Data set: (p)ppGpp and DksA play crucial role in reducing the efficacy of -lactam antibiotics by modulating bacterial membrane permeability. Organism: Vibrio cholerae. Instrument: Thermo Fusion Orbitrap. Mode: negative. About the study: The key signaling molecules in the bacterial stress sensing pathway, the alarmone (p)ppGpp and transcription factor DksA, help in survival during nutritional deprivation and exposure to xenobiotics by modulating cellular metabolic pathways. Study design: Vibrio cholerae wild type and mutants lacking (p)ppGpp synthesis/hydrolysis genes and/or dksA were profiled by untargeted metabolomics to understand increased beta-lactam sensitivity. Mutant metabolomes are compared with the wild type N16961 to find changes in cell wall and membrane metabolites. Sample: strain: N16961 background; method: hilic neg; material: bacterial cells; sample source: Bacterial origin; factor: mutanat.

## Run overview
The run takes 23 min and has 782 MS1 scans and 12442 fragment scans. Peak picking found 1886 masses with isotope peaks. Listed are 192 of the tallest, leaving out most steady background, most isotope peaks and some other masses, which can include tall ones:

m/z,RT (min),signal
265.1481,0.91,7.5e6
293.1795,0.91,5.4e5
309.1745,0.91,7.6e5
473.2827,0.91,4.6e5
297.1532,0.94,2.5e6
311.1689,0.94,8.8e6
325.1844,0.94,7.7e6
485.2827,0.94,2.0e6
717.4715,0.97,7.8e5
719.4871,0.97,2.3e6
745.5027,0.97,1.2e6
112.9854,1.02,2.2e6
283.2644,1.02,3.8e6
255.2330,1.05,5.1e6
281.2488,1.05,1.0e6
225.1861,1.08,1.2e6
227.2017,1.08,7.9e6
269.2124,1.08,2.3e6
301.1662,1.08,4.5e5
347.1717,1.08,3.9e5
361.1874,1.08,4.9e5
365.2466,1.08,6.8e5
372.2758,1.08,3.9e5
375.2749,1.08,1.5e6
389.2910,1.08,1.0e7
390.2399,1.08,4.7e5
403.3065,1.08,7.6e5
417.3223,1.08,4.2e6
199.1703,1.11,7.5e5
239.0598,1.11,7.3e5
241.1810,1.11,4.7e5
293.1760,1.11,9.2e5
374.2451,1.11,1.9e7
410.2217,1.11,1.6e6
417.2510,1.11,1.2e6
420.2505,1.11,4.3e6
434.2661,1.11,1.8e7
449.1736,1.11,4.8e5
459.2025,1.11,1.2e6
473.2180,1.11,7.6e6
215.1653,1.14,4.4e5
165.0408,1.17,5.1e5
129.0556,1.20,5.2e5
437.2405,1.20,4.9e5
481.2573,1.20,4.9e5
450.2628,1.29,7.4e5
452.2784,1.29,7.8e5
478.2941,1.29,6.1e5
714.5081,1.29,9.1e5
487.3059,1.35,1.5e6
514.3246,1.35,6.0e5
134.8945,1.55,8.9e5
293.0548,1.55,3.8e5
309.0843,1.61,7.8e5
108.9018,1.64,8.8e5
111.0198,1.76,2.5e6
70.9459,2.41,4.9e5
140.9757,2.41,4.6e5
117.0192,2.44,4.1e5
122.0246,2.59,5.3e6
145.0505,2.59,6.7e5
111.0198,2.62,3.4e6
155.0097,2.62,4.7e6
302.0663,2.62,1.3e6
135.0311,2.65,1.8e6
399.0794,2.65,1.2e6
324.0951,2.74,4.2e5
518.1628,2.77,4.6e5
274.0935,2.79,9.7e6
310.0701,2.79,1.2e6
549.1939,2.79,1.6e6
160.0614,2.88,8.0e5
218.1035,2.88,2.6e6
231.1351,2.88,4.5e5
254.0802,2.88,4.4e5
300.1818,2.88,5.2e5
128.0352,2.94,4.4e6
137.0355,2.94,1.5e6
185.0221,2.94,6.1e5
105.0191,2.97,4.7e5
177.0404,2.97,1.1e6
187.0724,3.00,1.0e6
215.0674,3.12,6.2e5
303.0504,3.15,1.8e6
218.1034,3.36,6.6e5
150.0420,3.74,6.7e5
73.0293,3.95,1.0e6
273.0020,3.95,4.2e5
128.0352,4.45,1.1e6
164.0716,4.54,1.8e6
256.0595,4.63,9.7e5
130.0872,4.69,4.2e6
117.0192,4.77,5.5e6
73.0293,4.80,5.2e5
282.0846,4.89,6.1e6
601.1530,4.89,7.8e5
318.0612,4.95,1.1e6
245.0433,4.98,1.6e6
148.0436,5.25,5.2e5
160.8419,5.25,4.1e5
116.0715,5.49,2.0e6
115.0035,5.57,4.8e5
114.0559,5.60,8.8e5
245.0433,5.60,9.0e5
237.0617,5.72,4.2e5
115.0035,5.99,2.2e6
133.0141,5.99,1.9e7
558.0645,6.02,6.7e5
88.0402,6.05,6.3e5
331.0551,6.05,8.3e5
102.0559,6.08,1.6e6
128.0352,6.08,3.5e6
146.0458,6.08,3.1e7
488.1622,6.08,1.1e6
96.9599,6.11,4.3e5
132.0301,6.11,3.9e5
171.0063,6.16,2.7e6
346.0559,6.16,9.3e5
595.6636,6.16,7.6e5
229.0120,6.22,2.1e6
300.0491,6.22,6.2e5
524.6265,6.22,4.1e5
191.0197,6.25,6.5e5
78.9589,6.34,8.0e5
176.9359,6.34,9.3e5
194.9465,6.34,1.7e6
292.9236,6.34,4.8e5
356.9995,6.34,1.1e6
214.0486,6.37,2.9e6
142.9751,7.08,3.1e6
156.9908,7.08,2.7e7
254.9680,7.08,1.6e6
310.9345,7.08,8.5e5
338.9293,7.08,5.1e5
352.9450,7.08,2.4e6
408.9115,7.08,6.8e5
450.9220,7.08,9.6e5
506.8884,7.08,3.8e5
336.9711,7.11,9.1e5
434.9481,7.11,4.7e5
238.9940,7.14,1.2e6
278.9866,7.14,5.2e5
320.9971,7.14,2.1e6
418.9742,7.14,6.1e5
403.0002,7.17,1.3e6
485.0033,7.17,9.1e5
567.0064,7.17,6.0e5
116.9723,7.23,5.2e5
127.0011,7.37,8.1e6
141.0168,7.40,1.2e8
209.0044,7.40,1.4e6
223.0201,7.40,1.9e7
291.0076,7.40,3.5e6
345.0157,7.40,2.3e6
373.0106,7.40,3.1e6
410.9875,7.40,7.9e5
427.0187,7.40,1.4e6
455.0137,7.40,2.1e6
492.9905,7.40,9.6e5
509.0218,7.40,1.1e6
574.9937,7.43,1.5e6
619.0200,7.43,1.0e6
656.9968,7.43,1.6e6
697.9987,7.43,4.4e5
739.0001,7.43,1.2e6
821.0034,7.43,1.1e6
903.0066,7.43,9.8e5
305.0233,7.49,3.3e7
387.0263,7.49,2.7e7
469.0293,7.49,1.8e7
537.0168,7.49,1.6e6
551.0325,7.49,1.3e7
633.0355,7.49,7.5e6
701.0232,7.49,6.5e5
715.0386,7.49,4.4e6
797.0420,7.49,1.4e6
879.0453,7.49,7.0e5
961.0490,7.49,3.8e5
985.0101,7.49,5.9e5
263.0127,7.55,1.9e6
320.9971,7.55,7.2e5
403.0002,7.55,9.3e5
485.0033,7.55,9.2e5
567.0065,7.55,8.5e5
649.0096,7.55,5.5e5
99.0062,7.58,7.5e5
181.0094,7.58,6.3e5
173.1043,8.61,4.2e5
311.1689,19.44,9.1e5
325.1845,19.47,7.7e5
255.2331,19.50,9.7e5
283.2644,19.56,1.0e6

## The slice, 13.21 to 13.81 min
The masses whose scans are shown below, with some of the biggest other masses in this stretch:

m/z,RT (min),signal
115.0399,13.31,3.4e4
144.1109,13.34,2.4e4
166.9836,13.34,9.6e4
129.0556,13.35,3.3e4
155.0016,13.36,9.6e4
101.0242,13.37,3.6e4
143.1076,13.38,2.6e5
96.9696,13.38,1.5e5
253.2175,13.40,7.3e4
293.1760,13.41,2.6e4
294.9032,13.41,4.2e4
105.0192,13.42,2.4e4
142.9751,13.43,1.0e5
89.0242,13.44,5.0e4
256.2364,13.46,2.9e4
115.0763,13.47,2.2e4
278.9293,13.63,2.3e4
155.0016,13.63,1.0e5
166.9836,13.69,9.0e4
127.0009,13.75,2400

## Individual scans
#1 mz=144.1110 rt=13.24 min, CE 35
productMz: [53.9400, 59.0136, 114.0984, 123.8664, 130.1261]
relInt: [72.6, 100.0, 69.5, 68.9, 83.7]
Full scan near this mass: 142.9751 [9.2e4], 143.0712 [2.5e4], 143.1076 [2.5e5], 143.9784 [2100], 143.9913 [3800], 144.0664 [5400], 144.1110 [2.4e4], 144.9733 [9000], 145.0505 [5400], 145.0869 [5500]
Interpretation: Ion formula probably C8H15O2-. The selected precursor is its M+1 isotope peak.

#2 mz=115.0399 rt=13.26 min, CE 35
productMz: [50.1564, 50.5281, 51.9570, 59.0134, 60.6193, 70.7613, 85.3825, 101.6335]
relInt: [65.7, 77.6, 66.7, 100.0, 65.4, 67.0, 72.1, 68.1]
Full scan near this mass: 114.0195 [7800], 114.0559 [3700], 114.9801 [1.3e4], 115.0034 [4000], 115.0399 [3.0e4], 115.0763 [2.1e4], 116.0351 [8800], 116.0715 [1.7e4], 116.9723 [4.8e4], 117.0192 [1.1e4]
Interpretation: The ion is C5H7O3-. This scan alone may not settle the call. Much of the strong signal is not assigned to this ion. The spectrum may be mixed.

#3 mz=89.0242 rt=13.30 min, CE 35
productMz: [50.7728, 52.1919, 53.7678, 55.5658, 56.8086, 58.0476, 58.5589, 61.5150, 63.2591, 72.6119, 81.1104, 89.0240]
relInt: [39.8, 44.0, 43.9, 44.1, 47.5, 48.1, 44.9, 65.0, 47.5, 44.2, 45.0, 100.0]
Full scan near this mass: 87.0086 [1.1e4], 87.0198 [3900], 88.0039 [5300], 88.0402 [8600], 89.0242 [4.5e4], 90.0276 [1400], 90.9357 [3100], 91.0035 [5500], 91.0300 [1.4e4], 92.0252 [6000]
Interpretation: The ion is C3H5O3-. Possibly formed in the source. Much of the strong signal is not assigned to this ion.

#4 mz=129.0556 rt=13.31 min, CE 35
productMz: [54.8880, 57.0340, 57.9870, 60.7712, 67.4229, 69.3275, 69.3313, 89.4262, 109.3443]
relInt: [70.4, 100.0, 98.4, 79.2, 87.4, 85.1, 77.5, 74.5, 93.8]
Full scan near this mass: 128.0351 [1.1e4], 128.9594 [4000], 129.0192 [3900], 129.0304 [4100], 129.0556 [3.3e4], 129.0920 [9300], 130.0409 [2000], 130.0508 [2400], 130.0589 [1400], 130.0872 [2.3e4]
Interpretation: The ion is C6H9O3-. This scan alone may not settle the call. Much of the strong signal is not assigned to this ion.

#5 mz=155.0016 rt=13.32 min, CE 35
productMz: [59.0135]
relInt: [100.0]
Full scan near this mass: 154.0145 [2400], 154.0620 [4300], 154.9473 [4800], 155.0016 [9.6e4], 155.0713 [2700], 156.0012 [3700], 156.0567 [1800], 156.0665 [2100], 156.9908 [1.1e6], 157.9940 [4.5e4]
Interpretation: Ion formula probably C3H7O5S-. This spectrum alone may not be enough to confirm it.
Annotated peaks: m/z 59.0135 C2H3O2- loss of CH4O3S
Chance of each structure for C3H8O5S [M-H]-: LLQ, O=S(=O)(O)CC(O)CO, p=0.45; 2,2-dihydroxypropane-1-sulfonic acid, CC(O)(O)CS(=O)(=O)O, p=0.03; other, p=0.52

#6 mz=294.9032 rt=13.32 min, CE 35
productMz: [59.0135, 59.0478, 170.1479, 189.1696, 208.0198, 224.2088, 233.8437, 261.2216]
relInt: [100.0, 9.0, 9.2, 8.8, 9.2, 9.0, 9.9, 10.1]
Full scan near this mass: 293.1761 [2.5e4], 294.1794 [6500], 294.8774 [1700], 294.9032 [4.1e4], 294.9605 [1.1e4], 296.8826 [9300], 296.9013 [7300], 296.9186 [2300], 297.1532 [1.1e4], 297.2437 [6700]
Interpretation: Probably not a sample metabolite as such: salt cluster ion, C4H6O8ClK2-. This scan alone may not settle the call.

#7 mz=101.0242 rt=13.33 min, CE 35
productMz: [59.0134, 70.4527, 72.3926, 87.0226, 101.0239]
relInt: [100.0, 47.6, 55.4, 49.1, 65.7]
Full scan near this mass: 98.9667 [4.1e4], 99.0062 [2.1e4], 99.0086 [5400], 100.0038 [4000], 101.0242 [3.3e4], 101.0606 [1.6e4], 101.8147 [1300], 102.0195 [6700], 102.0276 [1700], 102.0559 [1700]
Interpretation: The ion is C4H5O3-. This scan alone may not settle the call.

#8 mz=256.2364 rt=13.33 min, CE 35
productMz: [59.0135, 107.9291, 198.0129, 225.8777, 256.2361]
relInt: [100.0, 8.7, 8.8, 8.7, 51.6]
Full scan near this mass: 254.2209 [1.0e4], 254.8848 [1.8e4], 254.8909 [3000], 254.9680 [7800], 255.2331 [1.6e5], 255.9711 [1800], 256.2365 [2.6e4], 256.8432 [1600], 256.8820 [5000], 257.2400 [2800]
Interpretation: The ion is C16H31O2-. The selected precursor is its M+1 isotope peak.

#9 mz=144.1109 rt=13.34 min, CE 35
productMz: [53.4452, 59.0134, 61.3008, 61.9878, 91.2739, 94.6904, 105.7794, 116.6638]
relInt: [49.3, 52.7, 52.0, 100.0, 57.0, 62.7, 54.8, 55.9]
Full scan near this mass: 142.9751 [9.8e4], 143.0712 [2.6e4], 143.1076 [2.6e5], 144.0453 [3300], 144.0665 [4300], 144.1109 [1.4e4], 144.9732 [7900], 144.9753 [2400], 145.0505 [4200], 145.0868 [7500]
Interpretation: Ion formula probably C8H15O2-. The selected precursor is its M+1 isotope peak.

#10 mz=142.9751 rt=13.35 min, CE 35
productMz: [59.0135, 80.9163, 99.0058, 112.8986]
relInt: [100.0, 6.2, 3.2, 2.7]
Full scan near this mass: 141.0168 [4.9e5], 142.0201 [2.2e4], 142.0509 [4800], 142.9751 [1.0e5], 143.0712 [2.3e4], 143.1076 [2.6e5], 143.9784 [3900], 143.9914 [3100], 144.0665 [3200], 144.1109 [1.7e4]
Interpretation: Ion formula probably C2H4ClO5-. This ion alone may not settle the call. The spectrum may be mixed.

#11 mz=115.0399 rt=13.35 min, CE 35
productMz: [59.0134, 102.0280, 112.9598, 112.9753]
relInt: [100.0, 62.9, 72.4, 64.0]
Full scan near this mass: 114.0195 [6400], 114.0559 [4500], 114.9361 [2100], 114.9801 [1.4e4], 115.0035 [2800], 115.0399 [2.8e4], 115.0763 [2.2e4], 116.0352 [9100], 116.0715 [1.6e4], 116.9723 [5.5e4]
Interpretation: Ion formula probably C5H7O3-. Much of the strong signal is not assigned to this ion. The spectrum may be mixed.

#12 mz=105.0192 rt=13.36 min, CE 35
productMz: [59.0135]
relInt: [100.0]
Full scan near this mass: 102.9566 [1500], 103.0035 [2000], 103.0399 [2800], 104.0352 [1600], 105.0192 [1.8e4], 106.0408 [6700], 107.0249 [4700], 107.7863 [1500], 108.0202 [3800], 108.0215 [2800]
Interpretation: The ion is C3H5O4-. This scan alone may not settle the call.
Annotated peaks: m/z 59.0135 C2H3O2- loss of CH2O2

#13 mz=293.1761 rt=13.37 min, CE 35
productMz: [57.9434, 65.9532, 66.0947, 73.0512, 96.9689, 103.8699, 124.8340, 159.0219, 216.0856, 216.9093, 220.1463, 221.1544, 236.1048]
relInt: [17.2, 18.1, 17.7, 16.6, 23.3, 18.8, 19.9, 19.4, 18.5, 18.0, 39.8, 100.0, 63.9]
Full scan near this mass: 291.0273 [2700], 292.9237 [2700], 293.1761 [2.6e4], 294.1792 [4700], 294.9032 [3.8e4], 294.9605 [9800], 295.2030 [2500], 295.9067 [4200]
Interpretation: The ion is C17H25O4-. This scan alone may not settle the call.
Annotated peaks: m/z 236.1048 C13H16O4-•; m/z 221.1544 C14H21O2- loss of C3H4O2; m/z 220.1463 C14H20O2-•

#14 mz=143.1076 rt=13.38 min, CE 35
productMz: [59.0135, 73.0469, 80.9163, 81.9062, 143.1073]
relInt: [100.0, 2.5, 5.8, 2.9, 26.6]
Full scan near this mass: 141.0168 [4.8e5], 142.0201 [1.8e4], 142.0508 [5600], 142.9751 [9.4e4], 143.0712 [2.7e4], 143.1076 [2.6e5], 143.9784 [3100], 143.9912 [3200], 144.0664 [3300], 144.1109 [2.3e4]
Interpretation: Ion C8H15O2-, likely [M-H]- of C8H16O2; structure open.
Annotated peaks: m/z 143.1073 precursor; m/z 59.0135 C2H3O2- loss of C6H12
Chance of each structure for C8H16O2 [M-H]-: Hexyl acetate, CCCCCCOC(C)=O, p=0.25; other, p=0.75

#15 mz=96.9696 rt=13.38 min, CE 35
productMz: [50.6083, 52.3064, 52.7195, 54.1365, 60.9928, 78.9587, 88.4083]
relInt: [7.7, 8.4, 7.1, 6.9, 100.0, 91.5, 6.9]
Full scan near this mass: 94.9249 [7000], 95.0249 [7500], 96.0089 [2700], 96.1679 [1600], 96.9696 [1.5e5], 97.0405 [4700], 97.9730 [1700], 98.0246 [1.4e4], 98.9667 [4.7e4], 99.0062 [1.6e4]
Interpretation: Ion CH2ClO3-, likely [M-H]- of CH3ClO3; structure open. This scan alone may not settle the call.
Annotated peaks: m/z 78.9587 CClO2- loss of H2O; m/z 60.9928 CHO3- loss of HCl
Chance of each structure: chloromethanetriol, OC(O)(O)Cl as [M-H]-, p=0.21; Carbonic acid, O=C(O)O as [M+Cl]-, p=0.05; other, p=0.74

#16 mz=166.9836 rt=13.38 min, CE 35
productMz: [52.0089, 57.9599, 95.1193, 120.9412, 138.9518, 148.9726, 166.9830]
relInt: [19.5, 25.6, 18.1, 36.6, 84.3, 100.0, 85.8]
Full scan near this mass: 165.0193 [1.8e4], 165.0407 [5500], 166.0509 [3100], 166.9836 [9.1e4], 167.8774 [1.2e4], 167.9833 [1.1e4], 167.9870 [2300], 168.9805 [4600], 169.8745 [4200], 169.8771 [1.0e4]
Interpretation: Likely inorganic or metal-containing ion. This scan alone may not settle the call.

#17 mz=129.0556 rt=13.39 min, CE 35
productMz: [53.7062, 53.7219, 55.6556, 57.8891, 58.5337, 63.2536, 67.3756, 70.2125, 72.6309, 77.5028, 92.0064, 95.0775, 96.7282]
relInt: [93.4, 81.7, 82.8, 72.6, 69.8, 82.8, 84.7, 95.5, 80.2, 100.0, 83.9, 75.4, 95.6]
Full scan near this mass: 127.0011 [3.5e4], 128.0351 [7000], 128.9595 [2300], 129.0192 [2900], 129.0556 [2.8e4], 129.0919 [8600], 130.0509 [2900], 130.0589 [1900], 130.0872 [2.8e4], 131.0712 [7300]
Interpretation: Ion formula probably C6H9O3-. This scan alone may not settle the call. Much of the strong signal is not assigned to this ion.

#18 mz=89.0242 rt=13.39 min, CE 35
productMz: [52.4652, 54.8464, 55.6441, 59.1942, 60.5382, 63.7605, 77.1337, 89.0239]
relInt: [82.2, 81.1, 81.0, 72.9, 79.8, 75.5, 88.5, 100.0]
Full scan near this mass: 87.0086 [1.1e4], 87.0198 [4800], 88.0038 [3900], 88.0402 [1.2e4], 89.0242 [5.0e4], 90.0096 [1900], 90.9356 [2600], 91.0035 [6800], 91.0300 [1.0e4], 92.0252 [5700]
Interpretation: The ion is C3H5O3-. Possibly formed in the source. Much of the strong signal is not assigned to this ion.

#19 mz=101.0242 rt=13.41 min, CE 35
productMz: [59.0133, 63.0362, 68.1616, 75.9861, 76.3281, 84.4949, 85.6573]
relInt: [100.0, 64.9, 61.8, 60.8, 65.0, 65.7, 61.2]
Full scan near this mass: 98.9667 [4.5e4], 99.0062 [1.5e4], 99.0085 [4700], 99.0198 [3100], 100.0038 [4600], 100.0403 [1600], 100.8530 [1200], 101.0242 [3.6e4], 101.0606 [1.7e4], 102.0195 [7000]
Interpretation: The ion is C4H5O3-. This scan alone may not settle the call. Much of the strong signal is not assigned to this ion.

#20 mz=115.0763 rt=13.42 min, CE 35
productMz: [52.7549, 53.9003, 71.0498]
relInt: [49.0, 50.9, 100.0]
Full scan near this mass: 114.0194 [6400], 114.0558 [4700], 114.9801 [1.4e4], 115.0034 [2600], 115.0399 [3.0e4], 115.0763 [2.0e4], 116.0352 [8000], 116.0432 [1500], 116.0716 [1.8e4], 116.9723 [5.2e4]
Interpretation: Ion C6H11O2-, likely [M-H]- of C6H12O2; structure open. This scan alone may not settle the call. The spectrum may be mixed.
Annotated peaks: m/z 71.0498 C4H7O- loss of C2H4O
Chance of each structure for C6H12O2 [M-H]-: 3-methylpent-1-ene-2,3-diol, C=C(O)C(C)(O)CC, p=0.05; Butyl acetate, CCCCOC(C)=O, p=0.04; 4-methylpent-1-ene-2,3-diol, C=C(O)C(O)C(C)C, p=0.03; other, p=0.88

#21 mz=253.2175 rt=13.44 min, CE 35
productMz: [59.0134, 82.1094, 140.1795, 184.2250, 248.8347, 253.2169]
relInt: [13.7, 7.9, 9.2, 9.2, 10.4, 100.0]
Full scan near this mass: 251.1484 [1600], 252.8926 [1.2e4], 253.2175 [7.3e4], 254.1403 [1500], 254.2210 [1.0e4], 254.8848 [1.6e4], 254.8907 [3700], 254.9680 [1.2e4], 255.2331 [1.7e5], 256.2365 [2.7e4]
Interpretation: Ion formula probably C16H29O2-.

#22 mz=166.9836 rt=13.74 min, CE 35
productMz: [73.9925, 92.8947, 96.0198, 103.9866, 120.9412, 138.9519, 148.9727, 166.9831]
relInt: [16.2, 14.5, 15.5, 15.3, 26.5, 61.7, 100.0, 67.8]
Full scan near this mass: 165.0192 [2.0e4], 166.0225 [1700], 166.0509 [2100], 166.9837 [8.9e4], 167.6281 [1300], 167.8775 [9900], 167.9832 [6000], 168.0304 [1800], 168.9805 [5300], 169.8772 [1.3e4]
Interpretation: Precursor loses H2O to 148.9727, C2H4 to 138.9519, C2H6O to 120.9412.

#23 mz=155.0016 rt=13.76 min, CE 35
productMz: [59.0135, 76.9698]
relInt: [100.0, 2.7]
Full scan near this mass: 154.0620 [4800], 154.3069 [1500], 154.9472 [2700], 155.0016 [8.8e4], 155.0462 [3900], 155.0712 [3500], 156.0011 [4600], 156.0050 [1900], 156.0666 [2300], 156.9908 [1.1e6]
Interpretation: Ion formula probably C3H7O5S-. This spectrum alone may not be enough to confirm it.
Annotated peaks: m/z 59.0135 C2H3O2- loss of CH4O3S
Chance of each structure for C3H8O5S [M-H]-: LLQ, O=S(=O)(O)CC(O)CO, p=0.45; 2,2-dihydroxypropane-1-sulfonic acid, CC(O)(O)CS(=O)(=O)O, p=0.03; other, p=0.52

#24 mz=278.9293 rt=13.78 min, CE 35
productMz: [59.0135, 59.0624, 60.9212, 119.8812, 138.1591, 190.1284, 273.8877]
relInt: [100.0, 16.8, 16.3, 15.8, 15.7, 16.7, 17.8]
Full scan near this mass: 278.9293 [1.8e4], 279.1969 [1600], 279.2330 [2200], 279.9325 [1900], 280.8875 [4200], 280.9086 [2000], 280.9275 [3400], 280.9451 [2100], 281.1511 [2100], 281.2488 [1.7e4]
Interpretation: Probably not a sample metabolite as such: salt cluster ion, C4H6O8ClNaK-. This scan alone may not settle the call.

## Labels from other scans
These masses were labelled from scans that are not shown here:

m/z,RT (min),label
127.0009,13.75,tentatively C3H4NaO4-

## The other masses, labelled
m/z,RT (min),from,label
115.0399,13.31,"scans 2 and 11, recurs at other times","probably C5H7O3- (the spectrum may be mixed) (perhaps background, or a peak's tail)"
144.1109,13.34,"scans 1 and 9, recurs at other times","perhaps an isotope peak of C8H15O2- (perhaps background, or a peak's tail)"
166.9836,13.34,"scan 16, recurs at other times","probably an inorganic or metal-containing ion (perhaps background, or a peak's tail)"
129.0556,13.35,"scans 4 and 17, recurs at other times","probably C6H9O3- (the spectrum may be mixed) (perhaps background, or a peak's tail)"
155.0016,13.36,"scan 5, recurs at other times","tentatively C3H7O5S- (perhaps background, or a peak's tail)"
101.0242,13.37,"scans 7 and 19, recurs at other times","probably C4H5O3- (perhaps background, or a peak's tail)"
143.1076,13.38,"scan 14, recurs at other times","probably C8H16O2 [M-H]- (perhaps background, or a peak's tail)"
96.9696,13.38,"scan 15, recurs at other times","probably CH3ClO3 [M-H]- (perhaps background, or a peak's tail)"
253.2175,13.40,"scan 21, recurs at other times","tentatively C16H29O2- (perhaps background, or a peak's tail)"
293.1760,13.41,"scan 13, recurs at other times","probably C17H25O4- (perhaps background, or a peak's tail)"
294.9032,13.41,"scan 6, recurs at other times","probably a salt cluster ion (perhaps background, or a peak's tail)"
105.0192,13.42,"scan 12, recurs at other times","probably C3H5O4- (perhaps background, or a peak's tail)"
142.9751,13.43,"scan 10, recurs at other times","tentatively C2H4ClO5- (the spectrum may be mixed) (perhaps background, or a peak's tail)"
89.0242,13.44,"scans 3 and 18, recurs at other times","probably C3H5O3- (the spectrum may be mixed) (perhaps background, or a peak's tail)"
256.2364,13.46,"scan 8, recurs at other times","perhaps an isotope peak of C16H31O2- (perhaps background, or a peak's tail)"
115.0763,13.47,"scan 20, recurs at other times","probably C6H12O2 [M-H]- (the spectrum may be mixed) (perhaps background, or a peak's tail)"
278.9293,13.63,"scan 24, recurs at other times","probably a salt cluster ion (perhaps background, or a peak's tail)"
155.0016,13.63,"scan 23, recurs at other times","tentatively C3H7O5S- (perhaps background, or a peak's tail)"
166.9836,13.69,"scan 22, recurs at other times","unknown (perhaps background, or a peak's tail)"